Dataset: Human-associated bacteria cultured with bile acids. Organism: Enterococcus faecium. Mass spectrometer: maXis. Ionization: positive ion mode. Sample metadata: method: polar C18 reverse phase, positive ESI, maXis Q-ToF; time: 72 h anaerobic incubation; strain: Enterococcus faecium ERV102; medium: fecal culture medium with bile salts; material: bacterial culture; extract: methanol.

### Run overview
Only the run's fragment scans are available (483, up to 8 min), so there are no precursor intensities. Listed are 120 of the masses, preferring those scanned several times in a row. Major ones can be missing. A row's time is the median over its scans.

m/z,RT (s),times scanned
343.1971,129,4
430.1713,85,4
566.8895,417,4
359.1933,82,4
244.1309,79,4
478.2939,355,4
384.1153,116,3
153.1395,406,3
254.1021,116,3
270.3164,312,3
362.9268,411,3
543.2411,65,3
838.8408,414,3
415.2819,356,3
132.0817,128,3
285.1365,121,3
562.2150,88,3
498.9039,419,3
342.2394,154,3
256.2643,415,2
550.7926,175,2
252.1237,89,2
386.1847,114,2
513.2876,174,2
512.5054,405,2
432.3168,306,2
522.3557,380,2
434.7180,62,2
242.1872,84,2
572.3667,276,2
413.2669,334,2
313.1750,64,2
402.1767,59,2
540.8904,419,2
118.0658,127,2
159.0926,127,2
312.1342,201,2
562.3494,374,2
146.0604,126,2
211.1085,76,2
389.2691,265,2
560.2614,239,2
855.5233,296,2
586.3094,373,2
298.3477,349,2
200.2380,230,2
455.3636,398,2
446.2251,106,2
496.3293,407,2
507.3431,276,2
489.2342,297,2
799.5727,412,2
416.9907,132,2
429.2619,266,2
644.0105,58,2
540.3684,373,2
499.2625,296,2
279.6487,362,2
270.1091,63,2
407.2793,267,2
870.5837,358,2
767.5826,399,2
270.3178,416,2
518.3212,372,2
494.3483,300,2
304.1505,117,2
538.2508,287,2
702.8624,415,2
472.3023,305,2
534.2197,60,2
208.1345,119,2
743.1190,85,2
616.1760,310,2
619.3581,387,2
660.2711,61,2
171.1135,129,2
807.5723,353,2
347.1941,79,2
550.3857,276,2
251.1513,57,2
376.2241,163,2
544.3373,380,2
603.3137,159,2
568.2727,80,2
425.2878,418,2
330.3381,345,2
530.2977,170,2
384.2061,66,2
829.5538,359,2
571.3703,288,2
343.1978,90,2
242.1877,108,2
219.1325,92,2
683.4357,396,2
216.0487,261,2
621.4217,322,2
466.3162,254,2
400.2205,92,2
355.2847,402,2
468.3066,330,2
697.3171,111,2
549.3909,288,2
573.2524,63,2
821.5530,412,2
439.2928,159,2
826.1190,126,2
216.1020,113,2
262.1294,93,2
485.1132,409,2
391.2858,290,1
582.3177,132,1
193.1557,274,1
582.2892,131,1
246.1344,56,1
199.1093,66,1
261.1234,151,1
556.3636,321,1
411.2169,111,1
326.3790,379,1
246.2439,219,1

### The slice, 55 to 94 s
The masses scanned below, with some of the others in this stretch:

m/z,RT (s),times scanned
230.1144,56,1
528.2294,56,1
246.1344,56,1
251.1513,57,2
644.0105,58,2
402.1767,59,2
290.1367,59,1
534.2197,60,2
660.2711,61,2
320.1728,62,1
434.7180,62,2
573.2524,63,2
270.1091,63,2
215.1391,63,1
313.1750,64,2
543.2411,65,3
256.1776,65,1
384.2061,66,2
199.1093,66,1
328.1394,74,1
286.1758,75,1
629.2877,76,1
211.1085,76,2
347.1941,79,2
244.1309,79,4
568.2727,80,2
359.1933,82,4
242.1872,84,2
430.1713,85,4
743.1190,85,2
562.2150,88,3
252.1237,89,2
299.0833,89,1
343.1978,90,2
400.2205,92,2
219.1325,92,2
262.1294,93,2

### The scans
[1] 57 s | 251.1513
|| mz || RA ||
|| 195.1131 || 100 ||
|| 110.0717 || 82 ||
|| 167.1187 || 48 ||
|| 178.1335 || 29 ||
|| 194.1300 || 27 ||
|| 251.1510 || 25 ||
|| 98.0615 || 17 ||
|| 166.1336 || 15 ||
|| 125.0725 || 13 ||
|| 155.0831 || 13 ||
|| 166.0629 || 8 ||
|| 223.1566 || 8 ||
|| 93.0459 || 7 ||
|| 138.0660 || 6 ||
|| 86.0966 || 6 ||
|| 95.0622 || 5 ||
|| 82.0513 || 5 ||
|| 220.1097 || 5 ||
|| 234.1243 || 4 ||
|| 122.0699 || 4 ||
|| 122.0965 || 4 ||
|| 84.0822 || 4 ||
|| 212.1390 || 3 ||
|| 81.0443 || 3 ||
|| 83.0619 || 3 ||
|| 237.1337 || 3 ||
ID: C12H19N4O2+; most likely C12H18N4O2 as [M+H]+. No structure assigned. Confidence 0.82. Class: Carboxylic acids and derivatives.
Peak formulas, by exact mass:
- 86.0966: C5H12N+
- 93.0459: C5H5N2+
- 98.0615: C5H8NO+
- 110.0717: C5H8N3+
- 125.0725: C6H9N2O+
- 138.0660: C6H8N3O+
- 155.0831: C7H11N2O2+
- 166.0629: C7H8N3O2+
- 166.1336: C9H16N3+
- 167.1187: C9H15N2O+
- 178.1335: C10H16N3+
- 194.1300: C10H16N3O+
- 195.1131: C10H15N2O2+
- 220.1097: C11H14N3O2+
- 223.1566: C11H19N4O+
- 234.1243: C12H16N3O2+
- 251.1510: C12H19N4O2+ (precursor)
Candidates for C12H18N4O2 [M+H]+, with the chance of each:
- Cyclo(histidyl-leucyl), CC(C)CC1NC(=O)C(Cc2cnc[nH]2)NC1=O, p=0.37
- other, p=0.63

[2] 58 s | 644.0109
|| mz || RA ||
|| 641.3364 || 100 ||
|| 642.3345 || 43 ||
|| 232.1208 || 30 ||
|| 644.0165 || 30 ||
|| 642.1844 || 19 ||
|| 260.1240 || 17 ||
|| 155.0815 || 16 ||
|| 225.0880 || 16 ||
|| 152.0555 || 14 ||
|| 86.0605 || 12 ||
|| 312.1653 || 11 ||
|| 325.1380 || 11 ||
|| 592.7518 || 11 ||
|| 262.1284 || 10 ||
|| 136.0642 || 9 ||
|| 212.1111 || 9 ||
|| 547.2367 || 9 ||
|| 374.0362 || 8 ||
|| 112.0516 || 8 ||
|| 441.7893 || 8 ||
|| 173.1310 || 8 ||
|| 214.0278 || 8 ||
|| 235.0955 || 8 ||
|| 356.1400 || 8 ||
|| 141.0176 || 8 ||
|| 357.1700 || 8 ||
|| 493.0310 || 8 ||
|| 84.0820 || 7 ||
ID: By mass alone: 86.0605 C4H8NO+, 84.0820 C5H10N+.

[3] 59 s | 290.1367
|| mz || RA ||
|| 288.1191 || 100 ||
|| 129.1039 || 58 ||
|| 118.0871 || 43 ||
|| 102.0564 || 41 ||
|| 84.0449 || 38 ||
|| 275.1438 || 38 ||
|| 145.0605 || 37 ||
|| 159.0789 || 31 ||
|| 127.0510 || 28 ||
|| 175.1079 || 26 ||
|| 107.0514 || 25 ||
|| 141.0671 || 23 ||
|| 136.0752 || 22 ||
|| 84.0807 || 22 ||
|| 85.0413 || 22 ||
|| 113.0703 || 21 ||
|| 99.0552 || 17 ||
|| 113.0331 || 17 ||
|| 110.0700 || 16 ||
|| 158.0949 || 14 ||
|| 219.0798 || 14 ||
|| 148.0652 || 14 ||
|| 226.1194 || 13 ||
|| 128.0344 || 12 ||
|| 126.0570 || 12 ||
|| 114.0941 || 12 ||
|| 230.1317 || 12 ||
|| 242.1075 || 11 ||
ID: Ion formula probably C11H20N3O6+. This scan alone may not settle the call. Confidence 0.77.
Peak formulas, by exact mass:
- 84.0449: C4H6NO+
- 84.0807: C5H10N+
- 99.0552: C4H7N2O+
- 102.0564: C4H8NO2+
- 113.0703: C5H9N2O+
- 118.0871: C5H12NO2+
- 127.0510: C5H7N2O2+
- 128.0344: C5H6NO3+
- 129.1039: C6H13N2O+
- 136.0752: C8H10NO+
- 141.0671: C6H9N2O2+
- 145.0605: C5H9N2O3+
- 159.0789: C9H9N3+•
- 175.1079: C7H15N2O3+
- 226.1194: C10H16N3O3+

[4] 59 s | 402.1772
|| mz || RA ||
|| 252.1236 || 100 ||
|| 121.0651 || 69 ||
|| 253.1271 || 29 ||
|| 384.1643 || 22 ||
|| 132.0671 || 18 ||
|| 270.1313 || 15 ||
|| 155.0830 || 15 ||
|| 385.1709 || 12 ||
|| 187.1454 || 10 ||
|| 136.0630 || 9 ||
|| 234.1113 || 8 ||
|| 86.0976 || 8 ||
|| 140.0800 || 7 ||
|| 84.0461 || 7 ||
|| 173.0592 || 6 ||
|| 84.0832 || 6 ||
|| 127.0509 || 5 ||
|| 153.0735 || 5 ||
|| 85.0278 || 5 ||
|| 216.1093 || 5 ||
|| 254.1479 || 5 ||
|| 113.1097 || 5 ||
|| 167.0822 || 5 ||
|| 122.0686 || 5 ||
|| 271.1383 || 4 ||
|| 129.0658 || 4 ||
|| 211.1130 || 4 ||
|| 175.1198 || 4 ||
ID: Ion formula probably C19H24N5O5+. Confidence 0.56.
Peak formulas, by exact mass:
- 85.0278: C4H5O2+
- 86.0976: C5H12N+
- 121.0651: C8H9O+
- 127.0509: C5H7N2O2+
- 129.0658: C5H9N2O2+
- 132.0671: C5H10NO3+
- 136.0630: C5H6N5+
- 155.0830: C7H11N2O2+
- 167.0822: C8H11N2O2+
- 175.1198: C6H15N4O2+
- 187.1454: C9H19N2O2+
- 211.1130: C15H15O+
- 216.1093: C7H14N5O3+
Candidates for C19H23N5O5 [M+H]+, with the chance of each:
- CC(Nc1ncnc2c1ncn2C1OC(CO)C(O)C1O)C(O)c1ccccc1, p=0.22
- other, p=0.78

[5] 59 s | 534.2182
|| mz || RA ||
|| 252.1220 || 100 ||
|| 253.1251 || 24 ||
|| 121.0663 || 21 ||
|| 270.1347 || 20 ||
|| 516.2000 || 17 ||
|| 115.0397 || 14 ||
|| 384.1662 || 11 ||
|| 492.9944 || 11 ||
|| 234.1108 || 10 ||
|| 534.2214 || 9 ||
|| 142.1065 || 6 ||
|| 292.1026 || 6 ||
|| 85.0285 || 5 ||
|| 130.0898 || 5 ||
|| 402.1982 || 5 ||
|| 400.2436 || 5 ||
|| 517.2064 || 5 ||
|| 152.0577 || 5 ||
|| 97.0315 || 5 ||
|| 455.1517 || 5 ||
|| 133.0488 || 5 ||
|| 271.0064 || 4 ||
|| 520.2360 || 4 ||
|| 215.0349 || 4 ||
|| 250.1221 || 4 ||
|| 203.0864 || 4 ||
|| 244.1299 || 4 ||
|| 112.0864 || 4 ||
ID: By mass alone: 121.0663 C8H9O+, 115.0397 C5H7O3+, 85.0285 C4H5O2+.

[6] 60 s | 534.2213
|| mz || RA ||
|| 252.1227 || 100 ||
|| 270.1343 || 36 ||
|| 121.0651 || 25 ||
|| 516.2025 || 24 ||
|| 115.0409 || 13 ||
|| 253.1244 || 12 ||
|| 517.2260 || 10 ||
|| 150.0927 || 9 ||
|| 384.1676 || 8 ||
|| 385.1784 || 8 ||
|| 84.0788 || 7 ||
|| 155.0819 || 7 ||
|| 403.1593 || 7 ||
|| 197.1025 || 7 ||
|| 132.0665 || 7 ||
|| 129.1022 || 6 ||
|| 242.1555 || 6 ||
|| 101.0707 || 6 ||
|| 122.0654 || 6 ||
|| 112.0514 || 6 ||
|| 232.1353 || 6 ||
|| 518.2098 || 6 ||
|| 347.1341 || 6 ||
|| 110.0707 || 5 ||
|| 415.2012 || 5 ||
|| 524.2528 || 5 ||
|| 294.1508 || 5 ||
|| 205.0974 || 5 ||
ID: By mass alone: 150.0927 C9H12NO+, 132.0665 C5H10NO3+, 101.0707 C4H9N2O+.

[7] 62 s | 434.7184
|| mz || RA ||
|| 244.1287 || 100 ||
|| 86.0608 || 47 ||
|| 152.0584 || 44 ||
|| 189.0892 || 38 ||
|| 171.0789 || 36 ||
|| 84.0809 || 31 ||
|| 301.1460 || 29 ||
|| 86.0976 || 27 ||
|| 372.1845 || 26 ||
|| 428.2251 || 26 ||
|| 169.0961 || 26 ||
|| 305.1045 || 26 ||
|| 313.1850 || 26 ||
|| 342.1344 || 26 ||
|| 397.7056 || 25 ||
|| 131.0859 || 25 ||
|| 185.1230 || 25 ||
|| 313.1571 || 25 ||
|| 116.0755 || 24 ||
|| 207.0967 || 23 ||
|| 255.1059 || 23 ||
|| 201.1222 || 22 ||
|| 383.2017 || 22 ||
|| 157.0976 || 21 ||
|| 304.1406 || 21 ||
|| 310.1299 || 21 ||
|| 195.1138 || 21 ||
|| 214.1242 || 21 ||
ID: By mass alone: 131.0859 C10H11+, 86.0976 C5H12N+, 86.0608 C4H8NO+, 84.0809 C5H10N+. Possible markers: 86.0976 (leucine or isoleucine immonium), 84.0809 (lysine or pipecolate immonium).

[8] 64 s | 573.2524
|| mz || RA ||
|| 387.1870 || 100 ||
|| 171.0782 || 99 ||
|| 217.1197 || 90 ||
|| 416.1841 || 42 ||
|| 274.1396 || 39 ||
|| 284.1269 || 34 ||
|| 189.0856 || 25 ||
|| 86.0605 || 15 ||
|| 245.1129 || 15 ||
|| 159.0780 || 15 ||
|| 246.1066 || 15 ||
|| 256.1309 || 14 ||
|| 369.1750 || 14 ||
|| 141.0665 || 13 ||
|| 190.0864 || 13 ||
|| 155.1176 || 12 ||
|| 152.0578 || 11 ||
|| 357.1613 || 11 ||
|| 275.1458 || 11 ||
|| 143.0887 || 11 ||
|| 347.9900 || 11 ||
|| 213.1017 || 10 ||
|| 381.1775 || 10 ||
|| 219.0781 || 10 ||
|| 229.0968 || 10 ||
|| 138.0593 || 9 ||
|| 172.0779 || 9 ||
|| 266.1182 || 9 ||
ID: C23H37N6O11+; most likely C23H36N6O11 as [M+H]+. No structure assigned. Confidence 0.87. Class: Carboxylic acids and derivatives. This scan alone may not settle the call.
Peak formulas, by exact mass:
- 86.0605: C4H8NO+
- 141.0665: C6H9N2O2+
- 152.0578: C5H6N5O+
- 159.0780: C6H11N2O3+
- 171.0782: C7H11N2O3+
- 190.0864: C11H12NO2+
- 219.0781: C11H11N2O3+
- 256.1309: C11H18N3O4+
- 266.1182: C17H16NO2+
- 357.1613: C11H25N4O9+
- 416.1841: C21H26N3O6+
Candidates for C23H36N6O11 [M+H]+, with the chance of each:
- CC(O)C(NC(=O)C1CCCN1C(=O)CNC(=O)C1CC(O)CN1C(=O)C(CCC(=O)O)NC(=O)CN)C(=O)O (in silico), p=0.13
- other, p=0.87

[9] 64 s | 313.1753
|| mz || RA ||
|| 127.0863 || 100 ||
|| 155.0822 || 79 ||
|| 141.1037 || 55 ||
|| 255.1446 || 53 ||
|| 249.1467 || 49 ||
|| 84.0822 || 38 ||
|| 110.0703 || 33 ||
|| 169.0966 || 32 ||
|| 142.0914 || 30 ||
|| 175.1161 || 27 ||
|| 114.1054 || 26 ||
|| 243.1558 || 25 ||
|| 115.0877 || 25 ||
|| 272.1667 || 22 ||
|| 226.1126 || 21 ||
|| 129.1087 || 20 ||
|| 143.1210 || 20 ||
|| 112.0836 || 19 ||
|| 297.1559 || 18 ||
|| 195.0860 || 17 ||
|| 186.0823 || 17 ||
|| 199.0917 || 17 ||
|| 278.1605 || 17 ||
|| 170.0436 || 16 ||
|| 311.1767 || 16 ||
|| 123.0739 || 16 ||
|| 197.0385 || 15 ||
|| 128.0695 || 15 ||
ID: By mass alone: 141.1037 C7H13N2O+, 115.0877 C5H11N2O+, 84.0822 C5H10N+. Possible markers: 84.0822 (lysine or pipecolate immonium). Formula candidates: C15H25N2O5+ 0.10.

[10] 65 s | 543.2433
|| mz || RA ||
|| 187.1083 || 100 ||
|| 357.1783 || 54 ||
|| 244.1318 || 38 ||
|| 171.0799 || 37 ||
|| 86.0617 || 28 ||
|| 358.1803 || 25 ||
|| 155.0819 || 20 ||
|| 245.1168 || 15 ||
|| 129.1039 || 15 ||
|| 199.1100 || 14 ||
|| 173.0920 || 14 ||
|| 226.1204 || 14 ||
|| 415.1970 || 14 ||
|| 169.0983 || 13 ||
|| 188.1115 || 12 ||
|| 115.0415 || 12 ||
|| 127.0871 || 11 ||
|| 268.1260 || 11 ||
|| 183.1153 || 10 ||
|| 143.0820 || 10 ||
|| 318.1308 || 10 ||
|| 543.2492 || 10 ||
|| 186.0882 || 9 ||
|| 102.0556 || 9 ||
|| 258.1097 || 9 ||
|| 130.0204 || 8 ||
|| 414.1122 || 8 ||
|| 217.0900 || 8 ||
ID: C22H35N6O10+; most likely C22H34N6O10 as [M+H]+. No structure assigned. This scan alone may not settle the call. Confidence 0.85.
Peak formulas, by exact mass:
- 102.0556: C4H8NO2+
- 115.0415: C8H5N+•
- 127.0871: C6H11N2O+
- 129.1039: C6H13N2O+
- 143.0820: C6H11N2O2+
- 155.0819: C7H11N2O2+
- 169.0983: C8H13N2O2+
- 171.0799: C10H9N3+•
- 173.0920: C7H13N2O3+
- 186.0882: C7H12N3O3+
- 187.1083: C8H15N2O3+
- 199.1100: C12H13N3+•
- 226.1204: C10H16N3O3+
- 258.1097: C10H16N3O5+
- 268.1260: C7H18N5O6+
- 318.1308: C12H20N3O7+
- 543.2492: C22H35N6O10+ (precursor)

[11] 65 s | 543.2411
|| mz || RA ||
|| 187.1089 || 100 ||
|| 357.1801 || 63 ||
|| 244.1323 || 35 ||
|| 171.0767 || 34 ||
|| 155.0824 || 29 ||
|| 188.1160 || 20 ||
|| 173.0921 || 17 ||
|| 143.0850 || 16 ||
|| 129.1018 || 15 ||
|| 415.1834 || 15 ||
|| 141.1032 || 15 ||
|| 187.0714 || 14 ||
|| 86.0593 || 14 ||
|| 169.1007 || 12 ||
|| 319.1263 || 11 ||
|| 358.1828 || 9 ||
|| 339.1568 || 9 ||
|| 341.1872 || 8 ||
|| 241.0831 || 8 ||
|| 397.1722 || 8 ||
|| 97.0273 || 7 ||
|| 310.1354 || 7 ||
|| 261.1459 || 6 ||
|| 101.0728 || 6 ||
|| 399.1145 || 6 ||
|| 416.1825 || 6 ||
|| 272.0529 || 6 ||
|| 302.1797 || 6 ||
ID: C22H35N6O10+; most likely C22H34N6O10 as [M+H]+. No structure assigned. This scan alone may not settle the call. Confidence 0.88.
Peak formulas, by exact mass:
- 141.1032: C7H13N2O+
- 143.0850: C11H11+
- 155.0824: C7H11N2O2+
- 169.1007: C13H13+
- 171.0767: C7H11N2O3+
- 173.0921: C7H13N2O3+
- 187.0714: C7H11N2O4+
- 187.1089: C8H15N2O3+
- 188.1160: C6H14N5O2+
- 272.0529: C9H10N3O7+
- 310.1354: C9H20N5O7+
- 319.1263: C11H19N4O7+
- 339.1568: C16H23N2O6+
- 341.1872: C20H25N2O3+
- 399.1145: C15H19N4O9+
- 415.1834: C17H27N4O8+
- 416.1825: C21H26N3O6+

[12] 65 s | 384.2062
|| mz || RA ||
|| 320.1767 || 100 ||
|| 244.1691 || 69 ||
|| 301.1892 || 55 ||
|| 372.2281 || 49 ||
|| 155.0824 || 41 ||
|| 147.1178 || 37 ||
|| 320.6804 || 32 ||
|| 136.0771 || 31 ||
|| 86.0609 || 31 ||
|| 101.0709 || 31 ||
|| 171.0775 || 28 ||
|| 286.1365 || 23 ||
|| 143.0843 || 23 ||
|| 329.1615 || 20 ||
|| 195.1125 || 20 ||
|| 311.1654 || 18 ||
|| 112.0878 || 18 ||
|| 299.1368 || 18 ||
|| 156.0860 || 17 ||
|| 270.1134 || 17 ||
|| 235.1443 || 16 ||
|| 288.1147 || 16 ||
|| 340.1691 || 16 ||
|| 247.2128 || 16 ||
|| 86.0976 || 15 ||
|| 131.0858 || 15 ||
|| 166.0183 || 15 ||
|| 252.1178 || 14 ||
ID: By mass alone: 147.1178 C11H15+, 136.0771 C8H10NO+, 131.0858 C10H11+, 101.0709 C4H9N2O+, 86.0976 C5H12N+, 86.0609 C4H8NO+. Possible markers: 136.0771 (tyrosine immonium).

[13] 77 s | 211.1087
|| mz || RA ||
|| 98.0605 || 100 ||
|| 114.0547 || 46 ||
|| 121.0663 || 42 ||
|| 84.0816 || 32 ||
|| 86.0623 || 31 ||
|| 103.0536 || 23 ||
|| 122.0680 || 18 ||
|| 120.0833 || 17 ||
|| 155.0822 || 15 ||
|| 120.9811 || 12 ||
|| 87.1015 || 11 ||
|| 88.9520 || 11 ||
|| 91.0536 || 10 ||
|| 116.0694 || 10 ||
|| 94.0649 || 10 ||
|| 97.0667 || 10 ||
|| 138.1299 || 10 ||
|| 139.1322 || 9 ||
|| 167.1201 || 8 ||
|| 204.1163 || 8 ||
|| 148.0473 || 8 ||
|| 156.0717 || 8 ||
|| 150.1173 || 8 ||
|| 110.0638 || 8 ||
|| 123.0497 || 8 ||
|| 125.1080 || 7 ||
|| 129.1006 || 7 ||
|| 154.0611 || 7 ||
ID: By mass alone: 125.1080 C7H13N2+, 121.0663 C8H9O+, 84.0816 C5H10N+. Possible markers: 84.0816 (lysine or pipecolate immonium). Formula candidates: C10H15N2O3+ 0.17.

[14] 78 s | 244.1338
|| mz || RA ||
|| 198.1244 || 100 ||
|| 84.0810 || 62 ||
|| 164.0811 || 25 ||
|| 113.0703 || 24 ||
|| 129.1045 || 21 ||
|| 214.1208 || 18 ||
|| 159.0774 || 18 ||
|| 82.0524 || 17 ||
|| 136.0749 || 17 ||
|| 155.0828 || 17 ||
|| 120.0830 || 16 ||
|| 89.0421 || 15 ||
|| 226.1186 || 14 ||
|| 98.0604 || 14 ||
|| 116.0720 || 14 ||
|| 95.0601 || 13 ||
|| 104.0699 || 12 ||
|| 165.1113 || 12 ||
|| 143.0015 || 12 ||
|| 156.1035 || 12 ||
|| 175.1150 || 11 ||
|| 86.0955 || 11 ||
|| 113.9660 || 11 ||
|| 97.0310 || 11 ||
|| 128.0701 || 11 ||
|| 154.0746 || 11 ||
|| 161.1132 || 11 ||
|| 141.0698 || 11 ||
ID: By mass alone: 156.1035 C8H14NO2+, 116.0720 C5H10NO2+, 84.0810 C5H10N+. Possible markers: 84.0810 (lysine or pipecolate immonium).

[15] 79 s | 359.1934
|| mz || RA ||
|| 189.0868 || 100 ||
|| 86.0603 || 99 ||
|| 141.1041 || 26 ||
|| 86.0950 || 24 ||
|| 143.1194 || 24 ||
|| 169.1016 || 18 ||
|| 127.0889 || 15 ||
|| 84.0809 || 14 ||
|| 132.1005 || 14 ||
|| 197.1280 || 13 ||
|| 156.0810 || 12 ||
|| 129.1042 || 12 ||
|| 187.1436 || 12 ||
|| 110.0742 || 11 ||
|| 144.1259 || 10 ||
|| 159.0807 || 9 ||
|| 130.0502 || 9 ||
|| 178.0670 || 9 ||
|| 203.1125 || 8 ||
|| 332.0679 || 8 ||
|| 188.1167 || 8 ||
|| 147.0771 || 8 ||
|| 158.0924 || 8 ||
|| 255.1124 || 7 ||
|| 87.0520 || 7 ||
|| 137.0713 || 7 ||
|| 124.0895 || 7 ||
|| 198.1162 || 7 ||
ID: C15H27N4O6+; most likely C15H26N4O6 as [M+H]+. No structure assigned. This scan alone may not settle the call. Confidence 0.90.
Peak formulas, by exact mass:
- 84.0809: C5H10N+
- 86.0603: C4H8NO+
- 130.0502: C5H8NO3+
- 137.0713: C7H9N2O+
- 143.1194: C7H15N2O+
- 147.0771: C5H11N2O3+
- 156.0810: C11H10N+
- 158.0924: C6H12N3O2+
- 159.0807: C11H11O+
- 169.1016: C13H13+
- 178.0670: C13H8N+
- 187.1436: C9H19N2O2+
- 189.0868: C7H13N2O4+
- 197.1280: C10H17N2O2+
Candidates for C15H26N4O6 [M+H]+, with the chance of each:
- CC(C)CC(NC(=O)CN)C(=O)N1CC(O)CC1C(=O)NCC(=O)O (in silico), p=0.08
- CCC(C)C(NC(=O)CN)C(=O)N1CC(O)CC1C(=O)NCC(=O)O (in silico), p=0.03
- other, p=0.89

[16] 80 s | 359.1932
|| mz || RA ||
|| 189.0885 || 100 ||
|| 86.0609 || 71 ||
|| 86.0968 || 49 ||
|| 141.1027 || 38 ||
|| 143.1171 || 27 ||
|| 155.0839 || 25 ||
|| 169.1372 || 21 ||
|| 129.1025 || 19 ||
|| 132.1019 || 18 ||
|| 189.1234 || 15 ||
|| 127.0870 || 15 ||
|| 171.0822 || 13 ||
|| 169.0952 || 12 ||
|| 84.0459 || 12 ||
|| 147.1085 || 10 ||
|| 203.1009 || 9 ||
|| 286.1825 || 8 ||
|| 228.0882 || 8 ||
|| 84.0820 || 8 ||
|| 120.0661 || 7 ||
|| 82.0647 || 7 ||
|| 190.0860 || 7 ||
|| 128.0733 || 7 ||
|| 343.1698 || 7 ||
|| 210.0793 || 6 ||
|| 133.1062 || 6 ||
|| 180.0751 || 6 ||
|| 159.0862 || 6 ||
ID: C15H27N4O6+; most likely C15H26N4O6 as [M+H]+. No structure assigned. Confidence 0.92. Class: Carboxylic acids and derivatives. This scan alone may not settle the call.
Peak formulas, by exact mass:
- 82.0647: C5H8N+
- 84.0459: C4H6NO+
- 84.0820: C5H10N+
- 86.0609: C4H8NO+
- 86.0968: C5H12N+
- 120.0661: C4H10NO3+
- 127.0870: C6H11N2O+
- 129.1025: C6H13N2O+
- 132.1019: C6H14NO2+
- 141.1027: C7H13N2O+
- 171.0822: C12H11O+
- 189.0885: C7H13N2O4+
- 189.1234: C8H17N2O3+
- 228.0882: C10H14NO5+
Candidates for C15H26N4O6 [M+H]+, with the chance of each:
- CC(C)CC(NC(=O)CN)C(=O)N1CC(O)CC1C(=O)NCC(=O)O (in silico), p=0.09
- CCC(C)C(NC(=O)CN)C(=O)N1CC(O)CC1C(=O)NCC(=O)O (in silico), p=0.04
- other, p=0.87

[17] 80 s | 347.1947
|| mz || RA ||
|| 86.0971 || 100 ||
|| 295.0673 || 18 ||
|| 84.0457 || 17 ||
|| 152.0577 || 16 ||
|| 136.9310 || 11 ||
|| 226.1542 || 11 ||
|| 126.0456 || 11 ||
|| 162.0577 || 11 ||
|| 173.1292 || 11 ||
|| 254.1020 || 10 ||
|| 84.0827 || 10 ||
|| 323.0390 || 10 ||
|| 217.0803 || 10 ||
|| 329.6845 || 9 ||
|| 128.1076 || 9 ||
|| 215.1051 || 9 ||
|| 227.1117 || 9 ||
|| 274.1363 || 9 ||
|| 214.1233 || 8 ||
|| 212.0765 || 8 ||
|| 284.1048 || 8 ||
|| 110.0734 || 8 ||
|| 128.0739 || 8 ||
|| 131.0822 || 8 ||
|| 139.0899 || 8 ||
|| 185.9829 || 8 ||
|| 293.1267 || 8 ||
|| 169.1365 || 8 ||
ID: By mass alone: 86.0971 C5H12N+, 84.0457 C4H6NO+. Possible markers: 86.0971 (leucine or isoleucine immonium), 84.0457 (glutamate or glutamine fragment).

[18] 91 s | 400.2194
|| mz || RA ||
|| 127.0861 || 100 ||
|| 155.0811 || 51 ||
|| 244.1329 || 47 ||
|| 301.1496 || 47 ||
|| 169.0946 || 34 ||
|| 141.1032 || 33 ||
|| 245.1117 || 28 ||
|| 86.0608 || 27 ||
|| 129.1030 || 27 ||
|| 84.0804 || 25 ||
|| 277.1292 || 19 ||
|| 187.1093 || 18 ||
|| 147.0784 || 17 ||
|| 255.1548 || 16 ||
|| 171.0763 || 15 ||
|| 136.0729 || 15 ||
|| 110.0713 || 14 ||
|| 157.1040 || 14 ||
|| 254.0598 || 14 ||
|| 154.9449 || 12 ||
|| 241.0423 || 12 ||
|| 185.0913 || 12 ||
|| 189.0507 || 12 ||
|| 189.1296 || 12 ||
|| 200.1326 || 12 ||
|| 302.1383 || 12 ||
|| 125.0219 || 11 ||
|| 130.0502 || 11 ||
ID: Composition C17H30N5O6+; not identified further. This ion alone may not settle the call. Confidence 0.92.
Peak formulas, by exact mass:
- 84.0804: C5H10N+
- 86.0608: C4H8NO+
- 110.0713: C5H8N3+
- 125.0219: C4H3N3O2+•
- 129.1030: C6H13N2O+
- 130.0502: C5H8NO3+
- 136.0729: C3H10N3O3+
- 141.1032: C7H13N2O+
- 171.0763: C7H11N2O3+
- 185.0913: C6H11N5O2+•
- 187.1093: C8H15N2O3+
- 189.0507: C6H9N2O5+
- 200.1326: C13H16N2+•
- 244.1329: C15H18NO2+
- 245.1117: C8H15N5O4+•
- 302.1383: C15H18N4O3+•

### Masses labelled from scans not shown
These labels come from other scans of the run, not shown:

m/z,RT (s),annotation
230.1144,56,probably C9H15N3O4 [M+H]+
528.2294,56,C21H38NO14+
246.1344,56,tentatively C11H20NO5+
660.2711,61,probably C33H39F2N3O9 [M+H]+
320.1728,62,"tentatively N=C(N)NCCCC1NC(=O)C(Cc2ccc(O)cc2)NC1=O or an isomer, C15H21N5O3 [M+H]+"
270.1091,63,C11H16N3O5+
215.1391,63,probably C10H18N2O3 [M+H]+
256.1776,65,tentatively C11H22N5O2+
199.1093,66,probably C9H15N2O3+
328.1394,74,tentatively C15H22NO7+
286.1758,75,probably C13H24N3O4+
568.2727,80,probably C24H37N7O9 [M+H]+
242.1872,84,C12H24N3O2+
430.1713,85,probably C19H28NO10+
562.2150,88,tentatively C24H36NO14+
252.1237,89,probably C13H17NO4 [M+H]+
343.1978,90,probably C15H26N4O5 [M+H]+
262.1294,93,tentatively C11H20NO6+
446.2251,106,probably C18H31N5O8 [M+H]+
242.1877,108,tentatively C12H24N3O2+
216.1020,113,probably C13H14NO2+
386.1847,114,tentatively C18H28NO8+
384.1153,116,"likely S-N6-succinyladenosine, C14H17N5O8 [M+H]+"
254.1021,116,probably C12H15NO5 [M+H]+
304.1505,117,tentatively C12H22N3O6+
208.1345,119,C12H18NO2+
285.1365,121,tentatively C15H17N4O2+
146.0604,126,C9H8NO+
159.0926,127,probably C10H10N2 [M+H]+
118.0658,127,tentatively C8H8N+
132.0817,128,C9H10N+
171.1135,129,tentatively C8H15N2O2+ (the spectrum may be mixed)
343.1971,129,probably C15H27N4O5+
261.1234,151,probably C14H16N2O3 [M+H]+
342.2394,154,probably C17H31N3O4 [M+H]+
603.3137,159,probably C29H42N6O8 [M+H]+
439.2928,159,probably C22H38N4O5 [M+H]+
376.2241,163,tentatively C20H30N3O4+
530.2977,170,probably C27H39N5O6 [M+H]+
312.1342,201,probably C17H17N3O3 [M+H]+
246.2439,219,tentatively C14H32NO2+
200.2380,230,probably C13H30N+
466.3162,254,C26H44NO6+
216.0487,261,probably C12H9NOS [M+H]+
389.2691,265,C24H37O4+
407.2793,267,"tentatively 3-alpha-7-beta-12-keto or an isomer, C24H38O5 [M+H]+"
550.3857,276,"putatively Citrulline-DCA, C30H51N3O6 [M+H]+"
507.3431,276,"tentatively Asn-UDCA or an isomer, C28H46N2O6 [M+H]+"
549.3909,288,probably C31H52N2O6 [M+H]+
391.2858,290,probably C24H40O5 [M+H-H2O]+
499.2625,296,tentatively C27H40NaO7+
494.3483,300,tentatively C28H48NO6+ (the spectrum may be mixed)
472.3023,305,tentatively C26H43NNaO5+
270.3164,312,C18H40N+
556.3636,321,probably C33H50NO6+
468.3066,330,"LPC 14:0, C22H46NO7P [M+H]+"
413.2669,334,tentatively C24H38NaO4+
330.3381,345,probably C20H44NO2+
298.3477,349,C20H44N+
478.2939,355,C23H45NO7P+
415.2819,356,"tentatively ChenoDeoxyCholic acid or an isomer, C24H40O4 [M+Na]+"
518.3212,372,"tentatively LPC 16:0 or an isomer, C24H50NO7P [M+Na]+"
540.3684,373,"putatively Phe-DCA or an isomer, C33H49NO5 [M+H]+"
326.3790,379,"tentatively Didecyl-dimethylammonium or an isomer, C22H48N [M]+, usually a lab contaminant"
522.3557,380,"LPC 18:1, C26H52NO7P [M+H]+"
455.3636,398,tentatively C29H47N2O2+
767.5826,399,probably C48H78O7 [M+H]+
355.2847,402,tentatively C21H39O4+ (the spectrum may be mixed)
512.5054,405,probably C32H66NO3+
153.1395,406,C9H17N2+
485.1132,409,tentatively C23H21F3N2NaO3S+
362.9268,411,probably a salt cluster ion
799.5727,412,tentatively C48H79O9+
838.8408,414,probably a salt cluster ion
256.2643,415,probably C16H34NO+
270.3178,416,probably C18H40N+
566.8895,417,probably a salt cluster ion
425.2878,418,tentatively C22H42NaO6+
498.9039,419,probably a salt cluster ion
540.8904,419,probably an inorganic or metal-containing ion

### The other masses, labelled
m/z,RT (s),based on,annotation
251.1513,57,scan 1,probably C12H18N4O2 [M+H]+
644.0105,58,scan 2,unknown
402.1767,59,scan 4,tentatively C19H24N5O5+
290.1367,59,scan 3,tentatively C11H20N3O6+
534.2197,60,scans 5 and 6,unknown
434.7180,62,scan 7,unknown
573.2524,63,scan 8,probably C23H36N6O11 [M+H]+
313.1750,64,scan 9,unknown
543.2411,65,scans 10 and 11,probably C22H34N6O10 [M+H]+
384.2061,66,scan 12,unknown
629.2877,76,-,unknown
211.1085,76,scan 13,unknown
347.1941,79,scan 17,unknown
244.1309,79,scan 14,unknown
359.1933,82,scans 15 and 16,probably C15H26N4O6 [M+H]+
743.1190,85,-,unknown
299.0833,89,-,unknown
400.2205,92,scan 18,probably C17H30N5O6+
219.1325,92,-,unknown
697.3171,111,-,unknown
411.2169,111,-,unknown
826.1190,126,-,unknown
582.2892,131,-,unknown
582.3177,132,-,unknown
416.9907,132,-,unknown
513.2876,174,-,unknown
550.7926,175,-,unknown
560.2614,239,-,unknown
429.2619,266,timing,probably [M+Na]+ of the molecule that gives 407.2793 (tentatively 3-alpha-7-beta-12-keto or an isomer)
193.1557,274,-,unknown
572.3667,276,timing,probably [M+Na]+ of the molecule that gives 550.3857 (putatively Citrulline-DCA)
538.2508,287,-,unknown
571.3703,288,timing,probably [M+Na]+ of the molecule that gives 549.3909 (C31H52N2O6)
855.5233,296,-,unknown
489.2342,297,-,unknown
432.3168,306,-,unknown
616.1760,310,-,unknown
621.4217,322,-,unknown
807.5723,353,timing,probably [2M+Na]+ of the molecule that gives 415.2819 (tentatively ChenoDeoxyCholic acid or an isomer)
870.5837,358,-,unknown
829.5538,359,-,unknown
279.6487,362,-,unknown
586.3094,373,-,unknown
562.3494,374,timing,probably [M+Na]+ of the molecule that gives 540.3684 (putatively Phe-DCA or an isomer)
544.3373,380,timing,probably [M+Na]+ of the molecule that gives 522.3557 (LPC 18:1)
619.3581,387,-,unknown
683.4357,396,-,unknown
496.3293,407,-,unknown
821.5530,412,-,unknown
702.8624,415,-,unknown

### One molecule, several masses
- At 267 s, 2 masses probably come from one molecule, tentatively 3-alpha-7-beta-12-keto or an isomer (C24H38O5): 407.2793 [M+H]+ and 429.2619 [M+Na]+.
- At 276 s, 2 masses probably come from one molecule, putatively Citrulline-DCA (C30H51N3O6): 550.3857 [M+H]+ and 572.3667 [M+Na]+.
- At 288 s, 2 masses probably come from one molecule, C31H52N2O6: 549.3909 [M+H]+ and 571.3703 [M+Na]+.
- At 356 s, 2 masses probably come from one molecule, tentatively ChenoDeoxyCholic acid or an isomer (C24H40O4): 415.2819 [M+Na]+ and 807.5723 [2M+Na]+.
- At 373 s, 2 masses probably come from one molecule, putatively Phe-DCA or an isomer (C33H49NO5): 540.3684 [M+H]+ and 562.3494 [M+Na]+.
- At 380 s, 2 masses probably come from one molecule, LPC 18:1 (C26H52NO7P): 522.3557 [M+H]+ and 544.3373 [M+Na]+.